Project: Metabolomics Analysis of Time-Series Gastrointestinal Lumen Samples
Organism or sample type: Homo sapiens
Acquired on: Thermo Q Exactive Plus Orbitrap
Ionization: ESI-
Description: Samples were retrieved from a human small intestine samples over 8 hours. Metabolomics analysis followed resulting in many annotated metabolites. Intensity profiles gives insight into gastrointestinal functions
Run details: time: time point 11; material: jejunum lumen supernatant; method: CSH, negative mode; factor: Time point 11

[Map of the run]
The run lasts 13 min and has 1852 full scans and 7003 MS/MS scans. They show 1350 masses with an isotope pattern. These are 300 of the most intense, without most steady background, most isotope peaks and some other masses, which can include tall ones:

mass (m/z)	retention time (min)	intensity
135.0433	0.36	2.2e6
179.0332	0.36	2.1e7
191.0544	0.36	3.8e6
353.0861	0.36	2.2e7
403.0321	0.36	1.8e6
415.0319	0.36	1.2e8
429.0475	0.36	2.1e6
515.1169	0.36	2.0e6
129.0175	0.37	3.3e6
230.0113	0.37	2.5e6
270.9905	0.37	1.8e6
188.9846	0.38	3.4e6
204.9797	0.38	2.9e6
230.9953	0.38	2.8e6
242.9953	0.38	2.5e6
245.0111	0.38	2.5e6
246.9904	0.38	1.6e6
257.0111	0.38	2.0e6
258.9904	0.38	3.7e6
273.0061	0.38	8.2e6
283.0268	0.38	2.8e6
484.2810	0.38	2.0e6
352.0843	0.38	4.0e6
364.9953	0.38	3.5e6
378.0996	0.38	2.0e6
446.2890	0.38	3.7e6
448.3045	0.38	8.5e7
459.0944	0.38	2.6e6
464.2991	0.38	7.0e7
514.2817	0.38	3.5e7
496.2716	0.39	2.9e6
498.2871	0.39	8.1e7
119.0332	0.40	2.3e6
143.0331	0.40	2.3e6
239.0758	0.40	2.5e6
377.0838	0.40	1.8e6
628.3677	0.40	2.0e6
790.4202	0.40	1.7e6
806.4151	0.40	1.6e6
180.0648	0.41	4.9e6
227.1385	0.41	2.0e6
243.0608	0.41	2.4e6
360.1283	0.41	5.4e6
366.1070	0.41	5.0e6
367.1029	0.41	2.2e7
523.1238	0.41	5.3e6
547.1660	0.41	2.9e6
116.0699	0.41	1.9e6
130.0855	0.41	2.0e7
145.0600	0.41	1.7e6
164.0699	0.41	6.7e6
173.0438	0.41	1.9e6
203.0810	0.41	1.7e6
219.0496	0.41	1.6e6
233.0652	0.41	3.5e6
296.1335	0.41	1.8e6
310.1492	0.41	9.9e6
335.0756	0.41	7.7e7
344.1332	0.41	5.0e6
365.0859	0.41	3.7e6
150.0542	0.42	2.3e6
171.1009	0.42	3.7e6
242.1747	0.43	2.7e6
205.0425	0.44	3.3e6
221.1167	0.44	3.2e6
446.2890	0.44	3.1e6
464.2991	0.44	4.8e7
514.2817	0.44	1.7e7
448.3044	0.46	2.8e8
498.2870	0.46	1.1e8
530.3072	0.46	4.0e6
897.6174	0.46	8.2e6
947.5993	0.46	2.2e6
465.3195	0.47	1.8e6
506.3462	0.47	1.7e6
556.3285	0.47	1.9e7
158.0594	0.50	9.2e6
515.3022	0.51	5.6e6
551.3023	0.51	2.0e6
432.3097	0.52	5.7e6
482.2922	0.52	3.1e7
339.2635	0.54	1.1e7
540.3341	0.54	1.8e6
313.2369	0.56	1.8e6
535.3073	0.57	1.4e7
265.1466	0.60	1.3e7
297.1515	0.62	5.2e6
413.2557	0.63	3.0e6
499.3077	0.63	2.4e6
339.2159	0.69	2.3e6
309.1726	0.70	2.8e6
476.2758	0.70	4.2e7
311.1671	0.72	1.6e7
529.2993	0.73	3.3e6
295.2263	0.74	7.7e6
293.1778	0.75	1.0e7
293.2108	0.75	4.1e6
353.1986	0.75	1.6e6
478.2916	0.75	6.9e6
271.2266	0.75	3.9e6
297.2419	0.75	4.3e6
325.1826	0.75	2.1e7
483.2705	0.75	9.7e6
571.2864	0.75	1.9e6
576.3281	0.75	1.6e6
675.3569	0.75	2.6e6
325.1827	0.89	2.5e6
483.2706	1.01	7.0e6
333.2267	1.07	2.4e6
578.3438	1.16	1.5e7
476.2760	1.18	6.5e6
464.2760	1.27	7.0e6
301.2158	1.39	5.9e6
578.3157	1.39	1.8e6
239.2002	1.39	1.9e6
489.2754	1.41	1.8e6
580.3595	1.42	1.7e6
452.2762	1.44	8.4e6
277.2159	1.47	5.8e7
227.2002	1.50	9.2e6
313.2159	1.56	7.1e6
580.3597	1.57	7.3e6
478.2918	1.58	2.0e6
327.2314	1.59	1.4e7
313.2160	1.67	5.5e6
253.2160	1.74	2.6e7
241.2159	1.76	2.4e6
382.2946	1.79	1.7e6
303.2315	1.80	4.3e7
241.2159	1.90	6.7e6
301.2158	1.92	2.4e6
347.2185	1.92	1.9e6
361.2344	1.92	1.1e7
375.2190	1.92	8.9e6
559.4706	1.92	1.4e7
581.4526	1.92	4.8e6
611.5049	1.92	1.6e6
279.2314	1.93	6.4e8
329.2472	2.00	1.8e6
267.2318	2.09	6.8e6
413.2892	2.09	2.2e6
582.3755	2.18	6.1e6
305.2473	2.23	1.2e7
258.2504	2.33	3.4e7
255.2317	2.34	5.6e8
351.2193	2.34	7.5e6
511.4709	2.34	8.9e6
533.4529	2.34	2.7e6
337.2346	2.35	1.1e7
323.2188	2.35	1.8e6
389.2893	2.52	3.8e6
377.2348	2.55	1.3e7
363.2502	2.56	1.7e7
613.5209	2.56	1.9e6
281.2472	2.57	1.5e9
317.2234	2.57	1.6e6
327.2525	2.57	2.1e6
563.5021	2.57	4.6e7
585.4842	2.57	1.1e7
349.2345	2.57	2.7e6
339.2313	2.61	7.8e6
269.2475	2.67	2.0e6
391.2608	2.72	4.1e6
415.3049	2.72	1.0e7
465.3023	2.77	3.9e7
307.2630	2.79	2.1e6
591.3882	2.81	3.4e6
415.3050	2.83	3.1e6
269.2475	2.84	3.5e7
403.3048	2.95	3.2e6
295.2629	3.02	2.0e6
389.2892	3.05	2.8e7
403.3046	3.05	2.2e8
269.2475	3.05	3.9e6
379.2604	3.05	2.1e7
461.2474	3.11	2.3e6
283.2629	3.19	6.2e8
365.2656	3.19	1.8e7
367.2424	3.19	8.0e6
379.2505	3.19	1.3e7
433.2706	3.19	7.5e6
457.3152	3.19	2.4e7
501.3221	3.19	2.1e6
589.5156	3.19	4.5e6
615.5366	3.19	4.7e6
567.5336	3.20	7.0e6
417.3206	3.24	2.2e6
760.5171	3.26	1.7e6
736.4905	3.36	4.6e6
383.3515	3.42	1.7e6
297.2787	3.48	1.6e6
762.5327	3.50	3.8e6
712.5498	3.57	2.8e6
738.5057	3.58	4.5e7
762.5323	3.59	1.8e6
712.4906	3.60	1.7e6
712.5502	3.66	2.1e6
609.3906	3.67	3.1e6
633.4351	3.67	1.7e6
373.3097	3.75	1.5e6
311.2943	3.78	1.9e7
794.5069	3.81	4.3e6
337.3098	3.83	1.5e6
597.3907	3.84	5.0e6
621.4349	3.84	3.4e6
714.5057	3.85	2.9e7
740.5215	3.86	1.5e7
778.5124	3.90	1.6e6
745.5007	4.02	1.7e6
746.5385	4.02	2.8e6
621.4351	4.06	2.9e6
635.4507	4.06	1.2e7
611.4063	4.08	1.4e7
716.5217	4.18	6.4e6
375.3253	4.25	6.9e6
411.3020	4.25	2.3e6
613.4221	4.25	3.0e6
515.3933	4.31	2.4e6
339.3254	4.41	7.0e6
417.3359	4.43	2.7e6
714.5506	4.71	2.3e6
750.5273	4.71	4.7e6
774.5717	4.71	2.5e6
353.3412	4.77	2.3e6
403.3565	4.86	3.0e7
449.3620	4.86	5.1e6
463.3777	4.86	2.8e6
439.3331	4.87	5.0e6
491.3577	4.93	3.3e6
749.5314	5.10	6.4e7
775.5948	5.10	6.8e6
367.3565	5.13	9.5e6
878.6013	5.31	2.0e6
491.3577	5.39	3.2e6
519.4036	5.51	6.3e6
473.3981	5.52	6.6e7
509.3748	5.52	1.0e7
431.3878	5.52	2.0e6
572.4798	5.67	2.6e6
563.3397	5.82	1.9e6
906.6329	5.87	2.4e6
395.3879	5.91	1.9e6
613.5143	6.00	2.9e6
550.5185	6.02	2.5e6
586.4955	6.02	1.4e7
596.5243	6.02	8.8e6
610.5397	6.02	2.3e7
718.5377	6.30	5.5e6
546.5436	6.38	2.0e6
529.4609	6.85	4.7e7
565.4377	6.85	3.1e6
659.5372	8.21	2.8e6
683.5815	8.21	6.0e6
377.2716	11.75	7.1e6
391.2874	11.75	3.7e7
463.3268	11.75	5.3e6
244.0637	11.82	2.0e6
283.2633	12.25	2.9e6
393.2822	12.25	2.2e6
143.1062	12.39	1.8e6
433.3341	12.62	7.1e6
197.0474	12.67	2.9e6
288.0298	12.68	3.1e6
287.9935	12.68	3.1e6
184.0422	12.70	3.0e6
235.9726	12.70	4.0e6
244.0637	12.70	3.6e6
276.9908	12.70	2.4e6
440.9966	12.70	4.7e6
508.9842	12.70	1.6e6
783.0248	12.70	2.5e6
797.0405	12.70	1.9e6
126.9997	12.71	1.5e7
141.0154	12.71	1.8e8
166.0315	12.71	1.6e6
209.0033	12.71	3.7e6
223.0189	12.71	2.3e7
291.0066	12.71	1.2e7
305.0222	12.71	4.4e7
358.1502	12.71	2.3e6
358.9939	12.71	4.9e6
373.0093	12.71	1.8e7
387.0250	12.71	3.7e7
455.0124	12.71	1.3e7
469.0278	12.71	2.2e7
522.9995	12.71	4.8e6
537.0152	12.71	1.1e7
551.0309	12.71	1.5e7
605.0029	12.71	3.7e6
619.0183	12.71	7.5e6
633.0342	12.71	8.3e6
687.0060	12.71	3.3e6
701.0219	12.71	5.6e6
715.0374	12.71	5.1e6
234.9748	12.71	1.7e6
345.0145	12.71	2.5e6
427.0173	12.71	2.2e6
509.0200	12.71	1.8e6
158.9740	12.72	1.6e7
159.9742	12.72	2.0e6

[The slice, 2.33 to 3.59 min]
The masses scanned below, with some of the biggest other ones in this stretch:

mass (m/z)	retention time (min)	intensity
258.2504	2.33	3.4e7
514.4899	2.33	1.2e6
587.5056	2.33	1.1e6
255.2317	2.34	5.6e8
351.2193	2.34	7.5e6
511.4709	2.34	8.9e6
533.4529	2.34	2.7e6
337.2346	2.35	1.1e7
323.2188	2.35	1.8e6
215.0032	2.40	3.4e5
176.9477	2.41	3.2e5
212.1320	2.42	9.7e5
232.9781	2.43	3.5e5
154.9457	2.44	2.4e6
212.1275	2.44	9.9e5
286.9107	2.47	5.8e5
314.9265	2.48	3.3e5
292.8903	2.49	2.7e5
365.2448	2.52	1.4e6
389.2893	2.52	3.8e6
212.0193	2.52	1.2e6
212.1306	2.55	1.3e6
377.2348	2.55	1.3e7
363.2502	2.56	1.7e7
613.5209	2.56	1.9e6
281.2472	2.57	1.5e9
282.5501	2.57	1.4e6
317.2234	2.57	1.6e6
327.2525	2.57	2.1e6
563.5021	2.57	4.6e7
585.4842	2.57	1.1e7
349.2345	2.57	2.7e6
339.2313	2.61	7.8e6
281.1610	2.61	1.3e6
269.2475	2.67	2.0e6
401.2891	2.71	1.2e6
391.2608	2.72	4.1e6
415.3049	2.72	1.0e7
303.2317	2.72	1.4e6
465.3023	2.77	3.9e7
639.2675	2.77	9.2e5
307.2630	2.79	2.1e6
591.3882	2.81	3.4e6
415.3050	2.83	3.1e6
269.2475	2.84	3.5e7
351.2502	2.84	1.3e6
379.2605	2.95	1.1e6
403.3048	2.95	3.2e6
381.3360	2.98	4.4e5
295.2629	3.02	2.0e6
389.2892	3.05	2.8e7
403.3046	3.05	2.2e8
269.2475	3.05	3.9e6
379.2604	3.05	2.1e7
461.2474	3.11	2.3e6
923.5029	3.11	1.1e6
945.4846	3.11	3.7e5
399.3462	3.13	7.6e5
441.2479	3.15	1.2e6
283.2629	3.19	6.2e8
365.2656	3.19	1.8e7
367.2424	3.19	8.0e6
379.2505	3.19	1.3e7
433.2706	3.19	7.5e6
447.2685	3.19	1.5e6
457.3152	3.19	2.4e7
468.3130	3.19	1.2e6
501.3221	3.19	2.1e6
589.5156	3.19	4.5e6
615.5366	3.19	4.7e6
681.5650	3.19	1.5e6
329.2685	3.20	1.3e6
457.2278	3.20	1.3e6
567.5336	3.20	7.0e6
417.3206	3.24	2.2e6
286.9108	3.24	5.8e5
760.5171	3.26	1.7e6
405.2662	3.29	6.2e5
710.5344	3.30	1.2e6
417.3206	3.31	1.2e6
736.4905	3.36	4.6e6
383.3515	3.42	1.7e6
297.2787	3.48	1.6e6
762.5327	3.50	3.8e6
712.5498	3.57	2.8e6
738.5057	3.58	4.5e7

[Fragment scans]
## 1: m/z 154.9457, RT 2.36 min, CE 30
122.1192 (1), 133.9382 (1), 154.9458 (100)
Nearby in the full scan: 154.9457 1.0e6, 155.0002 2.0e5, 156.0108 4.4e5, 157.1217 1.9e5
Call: Tentative composition C7HCl2-. May be an in-source fragment.

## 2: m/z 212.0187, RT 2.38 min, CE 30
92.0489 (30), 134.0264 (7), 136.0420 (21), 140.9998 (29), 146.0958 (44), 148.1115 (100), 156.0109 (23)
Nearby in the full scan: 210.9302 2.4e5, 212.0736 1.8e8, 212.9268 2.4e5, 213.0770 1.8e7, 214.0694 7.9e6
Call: No annotation. The spectrum may be mixed.

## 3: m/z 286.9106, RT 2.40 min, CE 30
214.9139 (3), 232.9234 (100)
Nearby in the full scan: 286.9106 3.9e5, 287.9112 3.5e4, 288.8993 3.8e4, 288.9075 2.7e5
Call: Reads as metal adduct ion.

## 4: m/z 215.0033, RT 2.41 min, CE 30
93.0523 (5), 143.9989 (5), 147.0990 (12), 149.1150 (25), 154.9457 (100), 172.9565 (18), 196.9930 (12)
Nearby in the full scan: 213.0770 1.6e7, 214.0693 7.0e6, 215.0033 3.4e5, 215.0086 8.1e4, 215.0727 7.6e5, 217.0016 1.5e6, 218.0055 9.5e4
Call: Tentative formulas, best first: C8H8ClN2OS- 0.45. The spectrum may be mixed.

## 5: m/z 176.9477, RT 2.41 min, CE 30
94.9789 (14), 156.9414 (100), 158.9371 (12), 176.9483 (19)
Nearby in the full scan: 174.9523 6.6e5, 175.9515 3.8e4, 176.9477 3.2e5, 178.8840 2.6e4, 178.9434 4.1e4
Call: Precursor loses H2O to 158.9371, HF to 156.9414.

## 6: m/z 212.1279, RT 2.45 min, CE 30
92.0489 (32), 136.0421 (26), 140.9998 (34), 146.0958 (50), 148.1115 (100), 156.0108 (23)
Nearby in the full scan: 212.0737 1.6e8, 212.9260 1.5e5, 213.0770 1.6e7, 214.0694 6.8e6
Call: Precursor loses CH2O2 + H2O to 148.1115. The spectrum may be mixed.

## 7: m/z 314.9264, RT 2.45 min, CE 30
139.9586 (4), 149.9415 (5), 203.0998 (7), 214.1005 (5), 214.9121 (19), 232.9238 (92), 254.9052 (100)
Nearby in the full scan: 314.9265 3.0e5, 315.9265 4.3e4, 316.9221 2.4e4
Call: Reads as inorganic or metal-containing ion.

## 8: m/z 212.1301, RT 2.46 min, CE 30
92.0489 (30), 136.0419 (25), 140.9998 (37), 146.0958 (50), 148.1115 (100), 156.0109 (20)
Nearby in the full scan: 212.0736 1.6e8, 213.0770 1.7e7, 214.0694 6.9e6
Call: No annotation. The spectrum may be mixed.

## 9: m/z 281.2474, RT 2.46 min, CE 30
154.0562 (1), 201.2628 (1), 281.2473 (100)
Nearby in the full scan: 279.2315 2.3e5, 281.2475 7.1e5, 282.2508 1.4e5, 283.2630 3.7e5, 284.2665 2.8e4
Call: Tentative composition C18H33O2-. A better scan would help confirm this.

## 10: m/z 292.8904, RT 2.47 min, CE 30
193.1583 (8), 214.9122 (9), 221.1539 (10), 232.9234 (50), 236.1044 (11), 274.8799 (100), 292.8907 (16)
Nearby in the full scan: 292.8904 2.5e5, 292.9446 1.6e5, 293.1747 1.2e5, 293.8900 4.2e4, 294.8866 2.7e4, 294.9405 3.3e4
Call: Reads as inorganic or metal-containing ion. The spectrum may be mixed.

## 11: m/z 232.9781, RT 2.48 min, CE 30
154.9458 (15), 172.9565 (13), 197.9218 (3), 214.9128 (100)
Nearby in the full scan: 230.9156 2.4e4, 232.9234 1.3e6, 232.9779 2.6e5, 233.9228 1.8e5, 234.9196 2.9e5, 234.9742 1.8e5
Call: Reads as inorganic or metal-containing ion. The spectrum may be mixed.

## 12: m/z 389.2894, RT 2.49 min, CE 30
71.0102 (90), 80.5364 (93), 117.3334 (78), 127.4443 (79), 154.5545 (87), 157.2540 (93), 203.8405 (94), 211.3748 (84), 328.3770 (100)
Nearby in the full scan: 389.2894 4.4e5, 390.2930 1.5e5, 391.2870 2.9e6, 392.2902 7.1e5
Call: Tentative composition C21H41O6-. A better scan would help confirm this. Much of the strong signal is not assigned to this ion.

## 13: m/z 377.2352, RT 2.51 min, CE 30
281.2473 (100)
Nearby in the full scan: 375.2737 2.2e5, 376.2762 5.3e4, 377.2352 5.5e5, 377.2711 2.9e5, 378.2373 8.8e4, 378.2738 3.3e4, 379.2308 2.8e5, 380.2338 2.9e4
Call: Tentative composition C19H37O5S-. A better scan would help confirm this.
Peak assignments: m/z 281.2473 C18H33O2- (loss of CH4O3S)
Ranked candidates for C19H38O5S [M-H]-: 1-methoxy-1-oxooctadecane-2-sulfonic acid, CCCCCCCCCCCCCCCCC(C(=O)OC)S(=O)(=O)O (0.15) | 18-methoxy-18-oxooctadecane-9-sulfonic acid, CCCCCCCCC(CCCCCCCCC(=O)OC)S(=O)(=O)O (0.04) | not listed (0.81)

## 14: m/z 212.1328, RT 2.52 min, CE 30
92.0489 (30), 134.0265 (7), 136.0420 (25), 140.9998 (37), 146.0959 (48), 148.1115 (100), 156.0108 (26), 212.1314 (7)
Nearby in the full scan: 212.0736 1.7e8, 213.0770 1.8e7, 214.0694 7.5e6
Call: No confident match or formula. The spectrum may be mixed.

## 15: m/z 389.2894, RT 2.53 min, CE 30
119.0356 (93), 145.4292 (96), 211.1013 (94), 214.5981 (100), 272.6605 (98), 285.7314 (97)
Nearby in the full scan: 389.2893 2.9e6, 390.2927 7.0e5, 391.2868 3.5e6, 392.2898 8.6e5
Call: Tentative composition C21H41O6-. A better scan would help confirm this. Much of the strong signal is not assigned to this ion.

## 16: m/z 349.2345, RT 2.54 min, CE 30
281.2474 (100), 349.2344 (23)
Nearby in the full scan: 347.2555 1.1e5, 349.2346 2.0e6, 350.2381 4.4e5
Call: Comes out with scan 9, and the two masses fit one molecule, C18H34O2, as [M-H]- there and [M-H+HCOONa]- here. That would make the ion C19H34NaO4-.
Peak assignments: m/z 281.2474 C18H33O2- (loss of CHNaO2) | m/z 349.2344 C19H34NaO4- (precursor)

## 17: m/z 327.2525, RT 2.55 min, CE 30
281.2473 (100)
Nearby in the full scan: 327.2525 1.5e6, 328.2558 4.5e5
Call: Elutes with scan 16, and together they fit one molecule, C19H36O4, as [M+Na-2H]- there and [M-H]- here. That would make the ion C19H35O4-.
Peak assignments: m/z 281.2473 C18H33O2- (loss of CH2O2)

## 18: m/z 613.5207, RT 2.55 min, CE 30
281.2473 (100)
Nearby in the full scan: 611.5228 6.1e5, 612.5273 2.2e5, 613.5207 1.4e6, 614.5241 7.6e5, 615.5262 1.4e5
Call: Tentative composition C37H71O6-.

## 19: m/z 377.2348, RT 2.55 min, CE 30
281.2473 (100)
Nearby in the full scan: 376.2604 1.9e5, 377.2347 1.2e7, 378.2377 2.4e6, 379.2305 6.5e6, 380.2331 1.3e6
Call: Tentative composition C19H37O5S-. A better scan would help confirm this.
Peak assignments: m/z 281.2473 C18H33O2- (loss of CH4O3S)
Ranked candidates for C19H38O5S [M-H]-: 1-methoxy-1-oxooctadecane-2-sulfonic acid, CCCCCCCCCCCCCCCCC(C(=O)OC)S(=O)(=O)O (0.15) | 18-methoxy-18-oxooctadecane-9-sulfonic acid, CCCCCCCCC(CCCCCCCCC(=O)OC)S(=O)(=O)O (0.04) | not listed (0.81)

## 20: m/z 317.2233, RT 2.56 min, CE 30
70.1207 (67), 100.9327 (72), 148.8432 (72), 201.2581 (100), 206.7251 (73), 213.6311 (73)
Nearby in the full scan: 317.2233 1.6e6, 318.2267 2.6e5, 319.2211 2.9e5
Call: Comes out with scan 9, and together they fit one molecule, C18H34O2, as [M-H]- there and [M+Cl]- here. The ion is then C18H34ClO2-.

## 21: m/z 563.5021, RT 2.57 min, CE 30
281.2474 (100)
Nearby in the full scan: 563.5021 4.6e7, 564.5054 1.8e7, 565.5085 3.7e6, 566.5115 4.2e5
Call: Appears at about the same time as scan 9, and the two masses fit one molecule, C18H34O2, as [M-H]- there and [2M-H]- here. The ion is then C36H67O4-.
Peak assignments: m/z 281.2474 C18H33O2-

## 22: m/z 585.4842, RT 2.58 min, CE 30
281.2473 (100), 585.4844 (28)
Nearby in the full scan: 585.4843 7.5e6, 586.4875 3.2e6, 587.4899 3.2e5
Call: Appears at about the same time as scan 9, and together they fit one molecule, C18H34O2, as [M-H]- there and [2M+Na-2H]- here. Without that clue: [M+Na-2H]- of C36H68O4; probably FAHFA 36:1, CCCCCCCCC=CCCCCCCCC(=O)OC(CCCCCCCCC)CCCCCCCC(=O)O or a near isomer. This ion alone may not settle the call.
Peak assignments: m/z 281.2473 C18H33O2- | m/z 585.4844 C36H66NaO4- (precursor)

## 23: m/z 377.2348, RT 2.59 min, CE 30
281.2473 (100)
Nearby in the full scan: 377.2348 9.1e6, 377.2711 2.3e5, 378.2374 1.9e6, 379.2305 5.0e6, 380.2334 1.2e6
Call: Tentative composition C19H37O5S-. A better scan would help confirm this.
Peak assignments: m/z 281.2473 C18H33O2- (loss of CH4O3S)
Ranked candidates for C19H38O5S [M-H]-: 1-methoxy-1-oxooctadecane-2-sulfonic acid, CCCCCCCCCCCCCCCCC(C(=O)OC)S(=O)(=O)O (0.15) | 18-methoxy-18-oxooctadecane-9-sulfonic acid, CCCCCCCCC(CCCCCCCCC(=O)OC)S(=O)(=O)O (0.04) | not listed (0.81)

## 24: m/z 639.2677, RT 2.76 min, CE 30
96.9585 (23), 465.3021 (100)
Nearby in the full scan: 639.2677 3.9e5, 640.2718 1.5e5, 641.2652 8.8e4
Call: Tentative formulas, best first: C28H47O14S- 0.68. The first would be C28H48O14S as [M-H]-.

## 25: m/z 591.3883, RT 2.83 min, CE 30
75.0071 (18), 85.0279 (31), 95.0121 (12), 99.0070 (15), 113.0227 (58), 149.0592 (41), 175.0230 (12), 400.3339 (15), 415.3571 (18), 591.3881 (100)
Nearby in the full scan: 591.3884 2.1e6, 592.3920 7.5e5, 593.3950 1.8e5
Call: The ion is C34H55O8-.
Peak assignments: m/z 85.0279 C4H5O2- | m/z 95.0121 C5H3O2- | m/z 99.0070 C4H3O3- | m/z 113.0227 C5H5O3- | m/z 149.0592 C9H9O2- | m/z 175.0230 C6H7O6- | m/z 591.3881 C34H55O8- (precursor)

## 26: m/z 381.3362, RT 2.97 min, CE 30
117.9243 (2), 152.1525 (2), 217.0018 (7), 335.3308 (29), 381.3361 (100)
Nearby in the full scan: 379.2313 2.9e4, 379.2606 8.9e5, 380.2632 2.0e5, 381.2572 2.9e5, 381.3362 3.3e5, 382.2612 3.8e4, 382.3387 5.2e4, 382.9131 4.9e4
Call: The ion is C24H45O3-.
Peak assignments: m/z 335.3308 C23H43O- (loss of CH2O2) | m/z 381.3361 C24H45O3- (precursor)

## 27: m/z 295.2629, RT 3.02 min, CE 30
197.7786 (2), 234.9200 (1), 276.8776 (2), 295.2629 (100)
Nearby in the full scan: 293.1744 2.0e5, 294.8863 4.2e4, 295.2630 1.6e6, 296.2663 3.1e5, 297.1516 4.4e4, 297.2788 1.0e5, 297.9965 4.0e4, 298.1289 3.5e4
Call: The ion is C19H35O2-.

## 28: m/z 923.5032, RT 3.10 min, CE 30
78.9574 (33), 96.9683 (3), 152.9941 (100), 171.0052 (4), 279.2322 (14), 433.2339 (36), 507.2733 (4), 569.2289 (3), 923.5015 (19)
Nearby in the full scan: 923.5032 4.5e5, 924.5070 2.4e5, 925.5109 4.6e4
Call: Lipid *OCC(O)COP(=O)(O)OCC(O)COP(=O)(O)OCC(O)CO* with * = 2 chains, 36:4 in total (C45H82O15P2, [M-H]-), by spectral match. Sum composition; the individual chains are not resolved.
Peak assignments: m/z 78.9574 O3P- | m/z 152.9941 C3H6O5P- | m/z 171.0052 C3H8O6P- | m/z 923.5015 C45H81O15P2- (precursor)

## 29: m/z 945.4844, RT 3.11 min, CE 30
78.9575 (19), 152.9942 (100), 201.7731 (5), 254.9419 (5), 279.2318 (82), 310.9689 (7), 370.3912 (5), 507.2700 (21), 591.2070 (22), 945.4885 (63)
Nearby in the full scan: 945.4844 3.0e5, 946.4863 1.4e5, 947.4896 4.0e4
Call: Appears at about the same time as scan 28, and the two masses fit one molecule, C45H82O15P2, as [M-H]- there and [M+Na-2H]- here. From this scan alone: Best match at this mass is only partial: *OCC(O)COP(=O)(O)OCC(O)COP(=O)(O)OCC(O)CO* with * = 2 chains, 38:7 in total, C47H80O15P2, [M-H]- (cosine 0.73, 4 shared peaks).

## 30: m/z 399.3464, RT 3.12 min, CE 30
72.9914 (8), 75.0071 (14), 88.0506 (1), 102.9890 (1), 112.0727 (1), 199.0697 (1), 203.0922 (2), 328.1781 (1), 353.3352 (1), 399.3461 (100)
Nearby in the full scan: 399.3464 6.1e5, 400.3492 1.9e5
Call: Tentative composition C24H47O4-. This ion alone may not settle the call.

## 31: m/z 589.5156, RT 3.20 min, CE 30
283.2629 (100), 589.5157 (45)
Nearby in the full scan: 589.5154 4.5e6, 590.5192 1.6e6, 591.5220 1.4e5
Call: Likely formula C36H72O4 ([M+Na-2H]-, ion C36H70NaO4-). This ion alone may not settle the call.
Peak assignments: m/z 283.2629 C18H35O2- | m/z 589.5157 C36H70NaO4- (precursor)

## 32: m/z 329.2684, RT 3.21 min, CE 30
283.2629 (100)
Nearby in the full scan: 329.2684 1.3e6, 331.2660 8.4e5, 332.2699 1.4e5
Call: The ion is C19H37O4-. Class: Fatty Acyls.
Peak assignments: m/z 283.2629 C18H35O2- (loss of CH2O2)

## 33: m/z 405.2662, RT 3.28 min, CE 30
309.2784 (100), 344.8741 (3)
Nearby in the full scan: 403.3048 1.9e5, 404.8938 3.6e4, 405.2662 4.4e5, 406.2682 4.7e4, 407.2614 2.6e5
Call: Tentative formulas, best first: C21H41O5S- 0.14.

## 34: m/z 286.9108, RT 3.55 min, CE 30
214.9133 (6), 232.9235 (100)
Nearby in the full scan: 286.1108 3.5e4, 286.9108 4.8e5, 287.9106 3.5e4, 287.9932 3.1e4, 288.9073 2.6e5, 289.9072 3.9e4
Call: Reads as inorganic or metal-containing ion.

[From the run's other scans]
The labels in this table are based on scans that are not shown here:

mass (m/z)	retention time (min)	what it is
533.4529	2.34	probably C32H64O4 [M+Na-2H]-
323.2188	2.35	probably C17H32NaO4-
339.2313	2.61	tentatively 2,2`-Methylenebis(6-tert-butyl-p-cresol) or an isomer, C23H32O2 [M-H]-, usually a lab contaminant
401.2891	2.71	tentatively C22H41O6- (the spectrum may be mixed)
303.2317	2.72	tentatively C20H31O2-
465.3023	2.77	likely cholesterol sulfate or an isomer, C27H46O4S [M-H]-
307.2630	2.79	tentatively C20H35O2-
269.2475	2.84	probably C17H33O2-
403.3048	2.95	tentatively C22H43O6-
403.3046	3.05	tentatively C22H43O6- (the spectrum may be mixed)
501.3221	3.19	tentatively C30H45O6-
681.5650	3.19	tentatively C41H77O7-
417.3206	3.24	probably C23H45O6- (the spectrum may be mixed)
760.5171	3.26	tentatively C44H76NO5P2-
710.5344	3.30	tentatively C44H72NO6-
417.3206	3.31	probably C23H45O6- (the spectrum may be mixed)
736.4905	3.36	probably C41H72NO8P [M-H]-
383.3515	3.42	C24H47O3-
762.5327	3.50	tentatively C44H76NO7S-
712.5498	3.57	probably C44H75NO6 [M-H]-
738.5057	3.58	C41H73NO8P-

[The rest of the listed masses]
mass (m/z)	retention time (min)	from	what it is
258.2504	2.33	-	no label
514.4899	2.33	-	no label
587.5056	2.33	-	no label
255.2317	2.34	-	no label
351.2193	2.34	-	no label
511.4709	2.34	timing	probably [M-H]- of the molecule that gives 533.4529 (C32H64O4)
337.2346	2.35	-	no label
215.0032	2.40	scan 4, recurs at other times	no label (perhaps background, or a peak's tail)
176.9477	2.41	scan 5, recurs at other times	no label (perhaps background, or a peak's tail)
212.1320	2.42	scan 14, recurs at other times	no label (perhaps background, or a peak's tail)
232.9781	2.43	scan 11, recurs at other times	probably an inorganic or metal-containing ion (perhaps background, or a peak's tail)
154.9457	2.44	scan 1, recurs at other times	tentatively C7HCl2- (perhaps background, or a peak's tail)
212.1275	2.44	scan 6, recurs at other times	no label (perhaps background, or a peak's tail)
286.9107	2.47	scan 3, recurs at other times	probably a metal adduct ion (perhaps background, or a peak's tail)
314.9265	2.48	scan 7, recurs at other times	probably an inorganic or metal-containing ion (perhaps background, or a peak's tail)
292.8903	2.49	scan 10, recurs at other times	probably an inorganic or metal-containing ion (perhaps background, or a peak's tail)
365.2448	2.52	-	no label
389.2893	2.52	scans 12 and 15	tentatively C21H41O6- (the spectrum may be mixed)
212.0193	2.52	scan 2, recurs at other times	no label (perhaps background, or a peak's tail)
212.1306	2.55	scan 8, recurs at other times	no label (perhaps background, or a peak's tail)
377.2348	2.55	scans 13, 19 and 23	tentatively C19H37O5S-
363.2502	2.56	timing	probably [M-H+CH3COONa]- of the molecule that gives 281.2472 (tentatively C18H34O2)
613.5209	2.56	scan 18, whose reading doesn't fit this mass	no label
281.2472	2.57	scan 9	tentatively C18H33O2-, which with 317.2234 and 363.2502 fits [M-H]- of C18H34O2
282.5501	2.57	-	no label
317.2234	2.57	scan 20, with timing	probably [M+Cl]- of the molecule that gives 281.2472 (tentatively C18H34O2)
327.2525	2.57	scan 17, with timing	probably [M-H]- of the molecule that gives 349.2345 (C19H36O4)
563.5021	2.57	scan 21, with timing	probably [M-H]- of the molecule that gives 585.4842 (likely FAHFA 36:1 or an isomer)
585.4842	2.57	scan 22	likely FAHFA 36:1 or an isomer, C36H68O4 [M+Na-2H]-
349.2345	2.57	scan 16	probably C19H36O4 [M+Na-2H]-
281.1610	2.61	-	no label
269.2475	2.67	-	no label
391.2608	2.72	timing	probably [M+Cl]- of the molecule that gives 401.2891 (tentatively C21H40O4)
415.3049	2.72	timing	probably [M+CH3COO]- of the molecule that gives 401.2891 (tentatively C21H40O4)
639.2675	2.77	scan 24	no label
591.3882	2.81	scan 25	C34H55O8-
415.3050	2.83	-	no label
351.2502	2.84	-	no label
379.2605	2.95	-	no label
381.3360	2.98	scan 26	C24H45O3-
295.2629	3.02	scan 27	probably C19H35O2-
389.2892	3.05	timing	probably [M+HCOO]- of the molecule that gives 403.3046 (tentatively C20H40O4)
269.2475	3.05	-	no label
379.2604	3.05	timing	probably [M+Cl]- of the molecule that gives 403.3046 (tentatively C20H40O4)
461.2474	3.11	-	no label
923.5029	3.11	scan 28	probably C45H82O15P2 [M-H]-
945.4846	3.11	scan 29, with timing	probably [M+Na-2H]- of the molecule that gives 923.5029 (C45H82O15P2)
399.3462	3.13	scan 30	tentatively C24H47O4-
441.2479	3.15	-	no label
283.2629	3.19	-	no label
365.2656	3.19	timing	probably [M-H+CH3COONa]- of the molecule that gives 329.2685 (C18H36O2)
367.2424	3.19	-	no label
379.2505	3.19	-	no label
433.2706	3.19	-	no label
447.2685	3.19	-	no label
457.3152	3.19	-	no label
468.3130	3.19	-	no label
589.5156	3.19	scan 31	probably C36H72O4 [M+Na-2H]-
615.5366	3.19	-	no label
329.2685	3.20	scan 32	C19H37O4-, which with 365.2656 fits [M+HCOO]- of C18H36O2
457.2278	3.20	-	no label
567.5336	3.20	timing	probably [M-H]- of the molecule that gives 589.5156 (C36H72O4)
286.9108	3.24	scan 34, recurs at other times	probably an inorganic or metal-containing ion (perhaps background, or a peak's tail)
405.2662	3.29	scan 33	no label
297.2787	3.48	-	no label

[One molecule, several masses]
- At 2.34 min, 2 masses probably come from one molecule, C32H64O4: 533.4529 [M+Na-2H]- and 511.4709 [M-H]-.
- At 2.57 min, 2 masses probably come from one molecule, likely FAHFA 36:1 or an isomer (C36H68O4): 585.4842 [M+Na-2H]- and 563.5021 [M-H]-.
- At 2.57 min, 3 masses probably come from one molecule, C18H34O2: 281.2472 [M-H]-, 317.2234 [M+Cl]- and 363.2502 [M-H+CH3COONa]-.
- At 2.57 min, 2 masses probably come from one molecule, C19H36O4: 349.2345 [M+Na-2H]- and 327.2525 [M-H]-.
- At 2.71 min, 3 masses probably come from one molecule, C21H40O4: 401.2891 [M+HCOO]-, 415.3049 [M+CH3COO]- and 391.2608 [M+Cl]-.
- At 3.05 min, 3 masses probably come from one molecule, C20H40O4: 403.3046 [M+CH3COO]-, 389.2892 [M+HCOO]- and 379.2604 [M+Cl]-.
- At 3.11 min, 2 masses probably come from one molecule, C45H82O15P2: 923.5029 [M-H]- and 945.4846 [M+Na-2H]-.
- At 3.19 min, 2 masses probably come from one molecule, C36H72O4: 589.5156 [M+Na-2H]- and 567.5336 [M-H]-.
- At 3.20 min, 2 masses probably come from one molecule, C18H36O2: 329.2685 [M+HCOO]- and 365.2656 [M-H+CH3COONa]-.